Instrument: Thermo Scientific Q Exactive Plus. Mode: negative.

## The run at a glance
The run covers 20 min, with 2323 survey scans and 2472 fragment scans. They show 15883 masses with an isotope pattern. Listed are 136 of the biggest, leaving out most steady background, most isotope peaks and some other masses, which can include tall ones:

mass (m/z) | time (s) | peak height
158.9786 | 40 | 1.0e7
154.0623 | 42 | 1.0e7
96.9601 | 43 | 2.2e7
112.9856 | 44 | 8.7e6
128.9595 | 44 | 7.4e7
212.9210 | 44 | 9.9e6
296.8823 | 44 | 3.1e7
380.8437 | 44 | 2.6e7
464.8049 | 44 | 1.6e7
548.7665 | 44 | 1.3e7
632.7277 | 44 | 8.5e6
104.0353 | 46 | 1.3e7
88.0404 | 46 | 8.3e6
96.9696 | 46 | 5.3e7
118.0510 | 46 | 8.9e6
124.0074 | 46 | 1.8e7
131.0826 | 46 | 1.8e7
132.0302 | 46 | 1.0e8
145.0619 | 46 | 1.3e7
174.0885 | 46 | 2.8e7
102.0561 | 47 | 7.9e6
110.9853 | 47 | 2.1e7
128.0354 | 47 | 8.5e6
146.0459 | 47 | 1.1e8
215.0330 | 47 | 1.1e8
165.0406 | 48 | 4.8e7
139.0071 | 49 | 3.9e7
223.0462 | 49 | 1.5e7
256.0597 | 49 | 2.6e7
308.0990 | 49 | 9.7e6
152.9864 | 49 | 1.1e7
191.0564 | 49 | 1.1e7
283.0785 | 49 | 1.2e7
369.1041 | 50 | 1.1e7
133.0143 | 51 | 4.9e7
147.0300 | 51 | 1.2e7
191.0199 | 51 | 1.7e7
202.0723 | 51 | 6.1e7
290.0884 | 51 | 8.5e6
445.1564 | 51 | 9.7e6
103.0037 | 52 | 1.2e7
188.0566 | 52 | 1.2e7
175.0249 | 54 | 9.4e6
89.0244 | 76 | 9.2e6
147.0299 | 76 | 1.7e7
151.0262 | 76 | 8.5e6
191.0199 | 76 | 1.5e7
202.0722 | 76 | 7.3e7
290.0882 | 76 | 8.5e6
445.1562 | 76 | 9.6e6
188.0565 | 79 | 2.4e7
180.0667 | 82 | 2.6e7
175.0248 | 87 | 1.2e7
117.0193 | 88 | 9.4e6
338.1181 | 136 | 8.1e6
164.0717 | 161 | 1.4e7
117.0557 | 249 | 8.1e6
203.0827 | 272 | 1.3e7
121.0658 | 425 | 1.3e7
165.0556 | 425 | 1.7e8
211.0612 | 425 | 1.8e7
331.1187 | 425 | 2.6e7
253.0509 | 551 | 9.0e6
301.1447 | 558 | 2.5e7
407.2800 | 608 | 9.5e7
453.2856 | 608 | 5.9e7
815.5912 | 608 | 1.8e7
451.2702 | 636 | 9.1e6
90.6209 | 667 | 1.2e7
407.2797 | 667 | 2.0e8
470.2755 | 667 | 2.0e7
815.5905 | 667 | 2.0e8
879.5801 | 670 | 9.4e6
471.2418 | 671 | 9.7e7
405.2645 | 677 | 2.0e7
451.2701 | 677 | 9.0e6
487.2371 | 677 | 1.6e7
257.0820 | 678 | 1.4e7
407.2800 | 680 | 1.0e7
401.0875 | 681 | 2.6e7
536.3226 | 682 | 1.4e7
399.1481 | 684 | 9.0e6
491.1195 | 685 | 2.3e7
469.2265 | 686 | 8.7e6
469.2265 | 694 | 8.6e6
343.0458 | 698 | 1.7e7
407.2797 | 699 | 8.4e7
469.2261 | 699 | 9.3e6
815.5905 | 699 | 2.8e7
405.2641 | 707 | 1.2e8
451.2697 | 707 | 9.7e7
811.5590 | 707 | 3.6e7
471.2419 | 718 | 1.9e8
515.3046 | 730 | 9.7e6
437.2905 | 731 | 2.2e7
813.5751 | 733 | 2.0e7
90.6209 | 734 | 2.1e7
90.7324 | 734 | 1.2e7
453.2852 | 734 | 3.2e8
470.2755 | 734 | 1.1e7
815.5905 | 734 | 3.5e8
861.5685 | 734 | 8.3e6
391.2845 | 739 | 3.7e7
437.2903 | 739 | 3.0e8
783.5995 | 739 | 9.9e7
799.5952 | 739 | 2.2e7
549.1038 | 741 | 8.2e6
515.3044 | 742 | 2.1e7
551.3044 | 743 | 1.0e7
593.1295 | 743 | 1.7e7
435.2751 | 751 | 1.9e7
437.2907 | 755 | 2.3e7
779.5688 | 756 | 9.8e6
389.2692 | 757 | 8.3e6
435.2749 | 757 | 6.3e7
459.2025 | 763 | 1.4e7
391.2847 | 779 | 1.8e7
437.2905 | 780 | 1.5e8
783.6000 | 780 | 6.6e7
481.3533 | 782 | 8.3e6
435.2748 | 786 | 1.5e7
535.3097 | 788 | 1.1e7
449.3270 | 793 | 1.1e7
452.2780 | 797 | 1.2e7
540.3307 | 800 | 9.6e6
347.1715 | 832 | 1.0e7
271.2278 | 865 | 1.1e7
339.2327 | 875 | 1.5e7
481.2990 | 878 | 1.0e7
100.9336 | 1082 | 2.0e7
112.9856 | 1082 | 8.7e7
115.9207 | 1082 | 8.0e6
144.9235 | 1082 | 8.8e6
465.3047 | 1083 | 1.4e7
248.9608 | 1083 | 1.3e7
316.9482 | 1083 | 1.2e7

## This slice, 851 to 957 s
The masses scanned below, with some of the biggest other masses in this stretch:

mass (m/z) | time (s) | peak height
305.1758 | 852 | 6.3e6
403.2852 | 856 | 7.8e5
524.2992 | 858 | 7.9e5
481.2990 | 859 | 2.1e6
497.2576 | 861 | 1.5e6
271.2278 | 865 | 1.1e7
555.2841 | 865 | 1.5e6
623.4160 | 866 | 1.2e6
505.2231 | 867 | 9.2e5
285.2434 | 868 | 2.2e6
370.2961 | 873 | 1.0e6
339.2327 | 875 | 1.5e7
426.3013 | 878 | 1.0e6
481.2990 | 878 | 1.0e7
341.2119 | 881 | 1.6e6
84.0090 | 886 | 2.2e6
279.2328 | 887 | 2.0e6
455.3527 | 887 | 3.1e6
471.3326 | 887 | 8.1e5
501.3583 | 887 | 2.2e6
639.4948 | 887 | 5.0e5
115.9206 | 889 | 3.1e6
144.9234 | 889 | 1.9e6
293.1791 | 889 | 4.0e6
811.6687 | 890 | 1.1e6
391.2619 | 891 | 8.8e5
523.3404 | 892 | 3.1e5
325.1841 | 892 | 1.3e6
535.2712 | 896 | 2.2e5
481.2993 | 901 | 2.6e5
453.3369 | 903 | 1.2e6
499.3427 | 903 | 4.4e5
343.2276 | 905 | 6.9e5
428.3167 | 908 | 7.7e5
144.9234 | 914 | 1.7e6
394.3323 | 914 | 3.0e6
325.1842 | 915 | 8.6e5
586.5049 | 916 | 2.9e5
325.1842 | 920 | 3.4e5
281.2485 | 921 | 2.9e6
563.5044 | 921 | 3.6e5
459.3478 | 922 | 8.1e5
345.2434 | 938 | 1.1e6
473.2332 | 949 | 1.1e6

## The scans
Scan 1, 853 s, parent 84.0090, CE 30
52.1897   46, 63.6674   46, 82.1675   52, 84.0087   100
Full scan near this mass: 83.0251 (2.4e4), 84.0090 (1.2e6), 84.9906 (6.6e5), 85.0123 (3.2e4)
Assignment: Tentative composition C3H2NO2-. May be an in-source fragment. Much of the strong signal is not assigned to this ion.

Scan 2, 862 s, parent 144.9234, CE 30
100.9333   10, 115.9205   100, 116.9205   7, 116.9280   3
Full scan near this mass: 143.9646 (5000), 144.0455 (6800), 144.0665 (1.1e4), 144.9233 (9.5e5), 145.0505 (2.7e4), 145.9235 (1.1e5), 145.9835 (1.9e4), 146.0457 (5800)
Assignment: Reads as iron adduct ion (FeC2HO4-). A better scan would help confirm this.

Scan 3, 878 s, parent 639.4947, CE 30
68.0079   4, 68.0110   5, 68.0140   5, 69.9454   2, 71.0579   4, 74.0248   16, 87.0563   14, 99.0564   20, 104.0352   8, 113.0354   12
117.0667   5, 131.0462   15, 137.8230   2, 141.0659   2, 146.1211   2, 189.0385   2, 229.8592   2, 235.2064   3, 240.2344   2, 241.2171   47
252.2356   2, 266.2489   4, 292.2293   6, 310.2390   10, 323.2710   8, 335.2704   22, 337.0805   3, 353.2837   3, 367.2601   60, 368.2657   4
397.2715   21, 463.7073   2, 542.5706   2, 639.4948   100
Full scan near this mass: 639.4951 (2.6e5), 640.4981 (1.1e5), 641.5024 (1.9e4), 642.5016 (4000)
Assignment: Ion formula C36H67N2O7-; adduct and structure open. Likely class: Carboxylic acids and derivatives.
Peak formulas, by exact mass: m/z 639.4948 C36H67N2O7- precursor; m/z 397.2715 C21H37N2O5-; m/z 367.2601 C20H35N2O4-; m/z 335.2704 C20H35N2O2-; m/z 323.2710 C19H35N2O2-; m/z 310.2390 C18H32NO3-; m/z 266.2489 C17H32NO-; m/z 241.2171 C15H29O2-; m/z 235.2064 C16H27O-; m/z 131.0462 C4H7N2O3-; m/z 117.0667 C4H9N2O2-; m/z 113.0354 C4H5N2O2-; m/z 104.0352 C3H6NO3-; m/z 99.0564 C4H7N2O-; m/z 87.0563 C3H7N2O-; m/z 74.0248 C2H4NO2-; m/z 68.0140 C3H2NO-

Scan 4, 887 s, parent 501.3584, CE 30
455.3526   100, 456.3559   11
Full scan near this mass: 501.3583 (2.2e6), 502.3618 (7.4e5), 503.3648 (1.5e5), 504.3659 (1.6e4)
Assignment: Ion formula C31H49O5-; adduct and structure open.
Peak formulas, by exact mass: m/z 455.3526 C30H47O3-

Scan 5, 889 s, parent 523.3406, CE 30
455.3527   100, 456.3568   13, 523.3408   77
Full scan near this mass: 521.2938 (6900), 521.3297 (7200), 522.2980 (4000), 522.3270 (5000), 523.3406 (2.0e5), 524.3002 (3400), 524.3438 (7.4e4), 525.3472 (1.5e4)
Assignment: Ion formula C31H48NaO5-; adduct and structure open. Another ion of the same compound would help confirm this.
Peak formulas, by exact mass: m/z 523.3408 C31H48NaO5- precursor; m/z 455.3527 C30H47O3-

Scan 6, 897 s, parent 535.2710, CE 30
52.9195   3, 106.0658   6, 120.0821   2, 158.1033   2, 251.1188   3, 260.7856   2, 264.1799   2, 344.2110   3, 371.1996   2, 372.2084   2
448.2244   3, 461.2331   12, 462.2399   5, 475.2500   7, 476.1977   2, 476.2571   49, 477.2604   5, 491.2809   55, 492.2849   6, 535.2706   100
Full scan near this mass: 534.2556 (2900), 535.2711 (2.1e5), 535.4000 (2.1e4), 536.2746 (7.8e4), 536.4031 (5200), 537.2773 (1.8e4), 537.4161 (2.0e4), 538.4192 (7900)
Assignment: Precursor loses CO2 to 491.2809, C2H4O2 to 475.2500.

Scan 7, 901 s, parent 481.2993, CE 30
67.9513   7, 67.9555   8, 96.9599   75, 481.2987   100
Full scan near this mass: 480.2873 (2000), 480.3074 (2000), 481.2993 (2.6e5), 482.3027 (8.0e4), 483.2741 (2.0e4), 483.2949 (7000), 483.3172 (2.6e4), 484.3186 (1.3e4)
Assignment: C27H45O5S-; most likely C27H46O5S as [M-H]-. No structure assigned. Likely class: Steroids and steroid derivatives. A better scan would help confirm this.
Peak formulas, by exact mass: m/z 481.2987 C27H45O5S- precursor; m/z 96.9599 HO4S-
Candidates for C27H46O5S [M-H]-, with the chance of each: larsucosterol, CC(CCCC(C)(C)O)C1CCC2C3CC=C4CC(OS(=O)(=O)O)CCC4(C)C3CCC12C (0.14); hydroxycholesterol 24-sulfate, CC(C)C(CCC(C)C1CCC2C3CC=C4CC(O)CCC4(C)C3CCC12C)OS(=O)(=O)O (0.09); hydroxycholesterol 3-sulfate, CC(C)C(O)CCC(C)C1CCC2C3CC=C4CC(OS(=O)(=O)O)CCC4(C)C3CCC12C (0.07); 26-hydroxycholesterol 3-sulfate, CC(CO)CCCC(C)C1CCC2C3CC=C4CC(OS(=O)(=O)O)CCC4(C)C3CCC12C (0.04); CC(CCCC(C)C1CCC2C3CC=C4CCCCC4(C)C3CCC12C)C(O)OS(=O)(=O)O (0.04); none of these (0.62)

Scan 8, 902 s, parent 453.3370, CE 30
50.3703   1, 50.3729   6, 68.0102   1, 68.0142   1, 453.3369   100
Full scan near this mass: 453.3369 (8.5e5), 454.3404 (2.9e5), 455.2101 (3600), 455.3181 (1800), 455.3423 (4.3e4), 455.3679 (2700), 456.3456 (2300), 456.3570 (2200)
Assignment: Tentative composition C30H45O3-. Another ion of the same compound would help confirm this.

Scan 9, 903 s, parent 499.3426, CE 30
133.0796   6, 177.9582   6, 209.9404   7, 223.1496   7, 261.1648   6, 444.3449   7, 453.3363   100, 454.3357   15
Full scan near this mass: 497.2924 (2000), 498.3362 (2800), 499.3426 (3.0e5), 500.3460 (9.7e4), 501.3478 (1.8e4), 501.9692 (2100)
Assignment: Ion formula C31H47O5-; adduct and structure open. Likely class: Prenol lipids.
Peak formulas, by exact mass: m/z 453.3363 C30H45O3-; m/z 261.1648 C20H21-; m/z 223.1496 C17H19-

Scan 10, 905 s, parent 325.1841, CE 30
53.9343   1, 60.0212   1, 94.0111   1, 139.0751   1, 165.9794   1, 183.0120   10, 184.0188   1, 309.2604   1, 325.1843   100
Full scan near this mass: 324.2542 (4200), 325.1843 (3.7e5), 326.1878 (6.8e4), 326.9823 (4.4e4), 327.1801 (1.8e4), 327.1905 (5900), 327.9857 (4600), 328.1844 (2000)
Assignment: [M-H]- of C18H30O3S; a weak lead is Dodecylbenzenesulfonic acid, CCCCCCCCCCCCc1ccc(S(=O)(=O)O)cc1 or something close to it. Likely class: Benzene and substituted derivatives.
Peak formulas, by exact mass: m/z 325.1843 C18H29O3S- precursor; m/z 183.0120 C8H7O3S-

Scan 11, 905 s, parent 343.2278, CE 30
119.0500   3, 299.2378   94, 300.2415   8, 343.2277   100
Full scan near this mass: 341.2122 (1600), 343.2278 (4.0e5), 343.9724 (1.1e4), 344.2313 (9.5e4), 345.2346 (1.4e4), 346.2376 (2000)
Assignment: C22H31O3-; most likely C22H32O3 as [M-H]-. No structure assigned.
Peak formulas, by exact mass: m/z 343.2277 C22H31O3- precursor; m/z 299.2378 C21H31O-

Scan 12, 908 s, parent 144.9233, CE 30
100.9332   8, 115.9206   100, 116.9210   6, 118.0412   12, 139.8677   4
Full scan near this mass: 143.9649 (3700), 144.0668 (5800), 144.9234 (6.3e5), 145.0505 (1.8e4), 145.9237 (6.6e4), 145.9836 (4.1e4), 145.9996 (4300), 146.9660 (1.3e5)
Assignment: Reads as inorganic or metal-containing ion. A better scan would help confirm this.

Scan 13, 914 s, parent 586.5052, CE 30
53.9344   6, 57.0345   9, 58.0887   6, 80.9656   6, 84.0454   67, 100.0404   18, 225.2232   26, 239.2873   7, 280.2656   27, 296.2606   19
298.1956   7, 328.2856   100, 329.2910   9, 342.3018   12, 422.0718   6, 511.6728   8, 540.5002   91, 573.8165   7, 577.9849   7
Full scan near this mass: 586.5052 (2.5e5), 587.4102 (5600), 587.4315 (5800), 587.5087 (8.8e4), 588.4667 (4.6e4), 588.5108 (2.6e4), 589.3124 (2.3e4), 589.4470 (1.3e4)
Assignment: Ion formula C34H68NO6-; adduct and structure open. Likely class: Sphingolipids.
Peak formulas, by exact mass: m/z 540.5002 C33H66NO4-; m/z 342.3018 C20H40NO3-; m/z 328.2856 C19H38NO3-; m/z 225.2232 C15H29O-; m/z 100.0404 C4H6NO2-; m/z 84.0454 C4H6NO-; m/z 57.0345 C3H5O-

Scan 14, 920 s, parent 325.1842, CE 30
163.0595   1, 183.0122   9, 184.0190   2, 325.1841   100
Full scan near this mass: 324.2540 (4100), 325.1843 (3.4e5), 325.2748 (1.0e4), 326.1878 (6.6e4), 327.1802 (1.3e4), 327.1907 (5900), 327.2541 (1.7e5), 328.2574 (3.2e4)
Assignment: [M-H]- of C18H30O3S; a weak lead is Dodecylbenzenesulfonic acid, CCCCCCCCCCCCc1ccc(S(=O)(=O)O)cc1 or something close to it. Likely class: Benzene and substituted derivatives.
Peak formulas, by exact mass: m/z 325.1841 C18H29O3S- precursor; m/z 184.0190 C8H8O3S-•; m/z 183.0122 C8H7O3S-; m/z 163.0595 C10H11S-
Candidates for C18H30O3S [M-H]-, with the chance of each: Dodecylbenzenesulfonic acid, CCCCCCCCCCCCc1ccc(S(=O)(=O)O)cc1 (0.48); 4-dodecan-3-ylbenzenesulfonic acid, CCCCCCCCCC(CC)c1ccc(S(=O)(=O)O)cc1 (0.07); 2-dodecylbenzenesulfonic acid, CCCCCCCCCCCCc1ccccc1S(=O)(=O)O (0.04); 4-(4,6,8-trimethylnonan-2-yl)benzenesulfonic acid, CC(C)CC(C)CC(C)CC(C)c1ccc(S(=O)(=O)O)cc1 (0.03); none of these (0.38)

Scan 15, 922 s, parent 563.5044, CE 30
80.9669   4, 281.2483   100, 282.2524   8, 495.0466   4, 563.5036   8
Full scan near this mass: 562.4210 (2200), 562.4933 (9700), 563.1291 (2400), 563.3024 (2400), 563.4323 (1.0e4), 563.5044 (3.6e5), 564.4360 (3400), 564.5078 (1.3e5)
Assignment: Ion formula C36H67O4-; adduct and structure open. Likely class: Fatty Acyls.
Peak formulas, by exact mass: m/z 563.5036 C36H67O4- precursor; m/z 281.2483 C18H33O2-

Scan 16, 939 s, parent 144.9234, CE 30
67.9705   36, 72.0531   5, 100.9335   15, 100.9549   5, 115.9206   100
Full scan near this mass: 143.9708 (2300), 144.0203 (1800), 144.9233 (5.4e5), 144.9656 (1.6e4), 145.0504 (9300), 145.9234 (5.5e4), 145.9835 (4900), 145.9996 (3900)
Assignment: Reads as inorganic or metal-containing ion.

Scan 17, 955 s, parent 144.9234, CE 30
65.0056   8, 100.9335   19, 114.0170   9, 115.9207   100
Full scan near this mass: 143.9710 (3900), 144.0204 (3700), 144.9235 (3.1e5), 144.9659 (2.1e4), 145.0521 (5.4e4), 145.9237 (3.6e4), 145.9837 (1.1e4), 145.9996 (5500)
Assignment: Reads as inorganic or metal-containing ion.

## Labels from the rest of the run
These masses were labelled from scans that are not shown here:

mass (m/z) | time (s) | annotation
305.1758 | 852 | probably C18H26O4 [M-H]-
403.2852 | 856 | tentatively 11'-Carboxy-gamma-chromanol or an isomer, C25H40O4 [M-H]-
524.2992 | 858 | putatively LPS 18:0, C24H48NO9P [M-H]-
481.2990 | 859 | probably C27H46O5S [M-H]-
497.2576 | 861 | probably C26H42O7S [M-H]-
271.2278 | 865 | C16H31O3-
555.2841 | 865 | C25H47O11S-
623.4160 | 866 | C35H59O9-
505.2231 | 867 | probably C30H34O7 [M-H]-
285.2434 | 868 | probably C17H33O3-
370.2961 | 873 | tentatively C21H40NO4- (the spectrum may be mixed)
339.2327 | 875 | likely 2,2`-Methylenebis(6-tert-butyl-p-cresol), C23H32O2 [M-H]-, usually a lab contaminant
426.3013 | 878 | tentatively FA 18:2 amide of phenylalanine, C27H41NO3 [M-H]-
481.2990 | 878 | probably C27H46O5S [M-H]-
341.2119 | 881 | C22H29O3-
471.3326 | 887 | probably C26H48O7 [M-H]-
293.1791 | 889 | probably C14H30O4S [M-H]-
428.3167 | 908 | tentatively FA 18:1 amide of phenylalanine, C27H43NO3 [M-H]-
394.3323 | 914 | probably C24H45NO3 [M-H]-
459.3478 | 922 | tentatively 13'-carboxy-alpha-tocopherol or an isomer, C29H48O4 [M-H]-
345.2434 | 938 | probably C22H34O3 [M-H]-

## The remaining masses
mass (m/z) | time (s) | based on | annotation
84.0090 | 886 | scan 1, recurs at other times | tentatively C3H2NO2- (the spectrum may be mixed) (perhaps background, or a peak's tail)
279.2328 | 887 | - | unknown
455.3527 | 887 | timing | probably an in-source fragment of the molecule that gives 501.3583 (C31H49O5-)
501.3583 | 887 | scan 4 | C31H49O5-
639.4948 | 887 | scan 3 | C36H67N2O7-
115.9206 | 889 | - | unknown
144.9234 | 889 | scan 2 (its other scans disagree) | probably an iron adduct ion
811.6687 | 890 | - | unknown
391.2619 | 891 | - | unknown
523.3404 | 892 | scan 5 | probably C31H48NaO5-
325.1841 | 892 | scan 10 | tentatively Dodecylbenzenesulfonic acid or an isomer, C18H30O3S [M-H]-, usually a lab contaminant
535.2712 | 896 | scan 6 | unknown
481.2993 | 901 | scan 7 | probably C27H46O5S [M-H]-
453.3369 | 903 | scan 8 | tentatively C30H45O3-
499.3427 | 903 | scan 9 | C31H47O5-
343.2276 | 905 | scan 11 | probably C22H32O3 [M-H]-
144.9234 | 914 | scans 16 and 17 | probably an inorganic or metal-containing ion
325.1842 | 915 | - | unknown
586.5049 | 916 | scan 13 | C34H68NO6-
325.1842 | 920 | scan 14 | tentatively Dodecylbenzenesulfonic acid or an isomer, C18H30O3S [M-H]-, usually a lab contaminant
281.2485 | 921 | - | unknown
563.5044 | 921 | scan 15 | C36H67O4-
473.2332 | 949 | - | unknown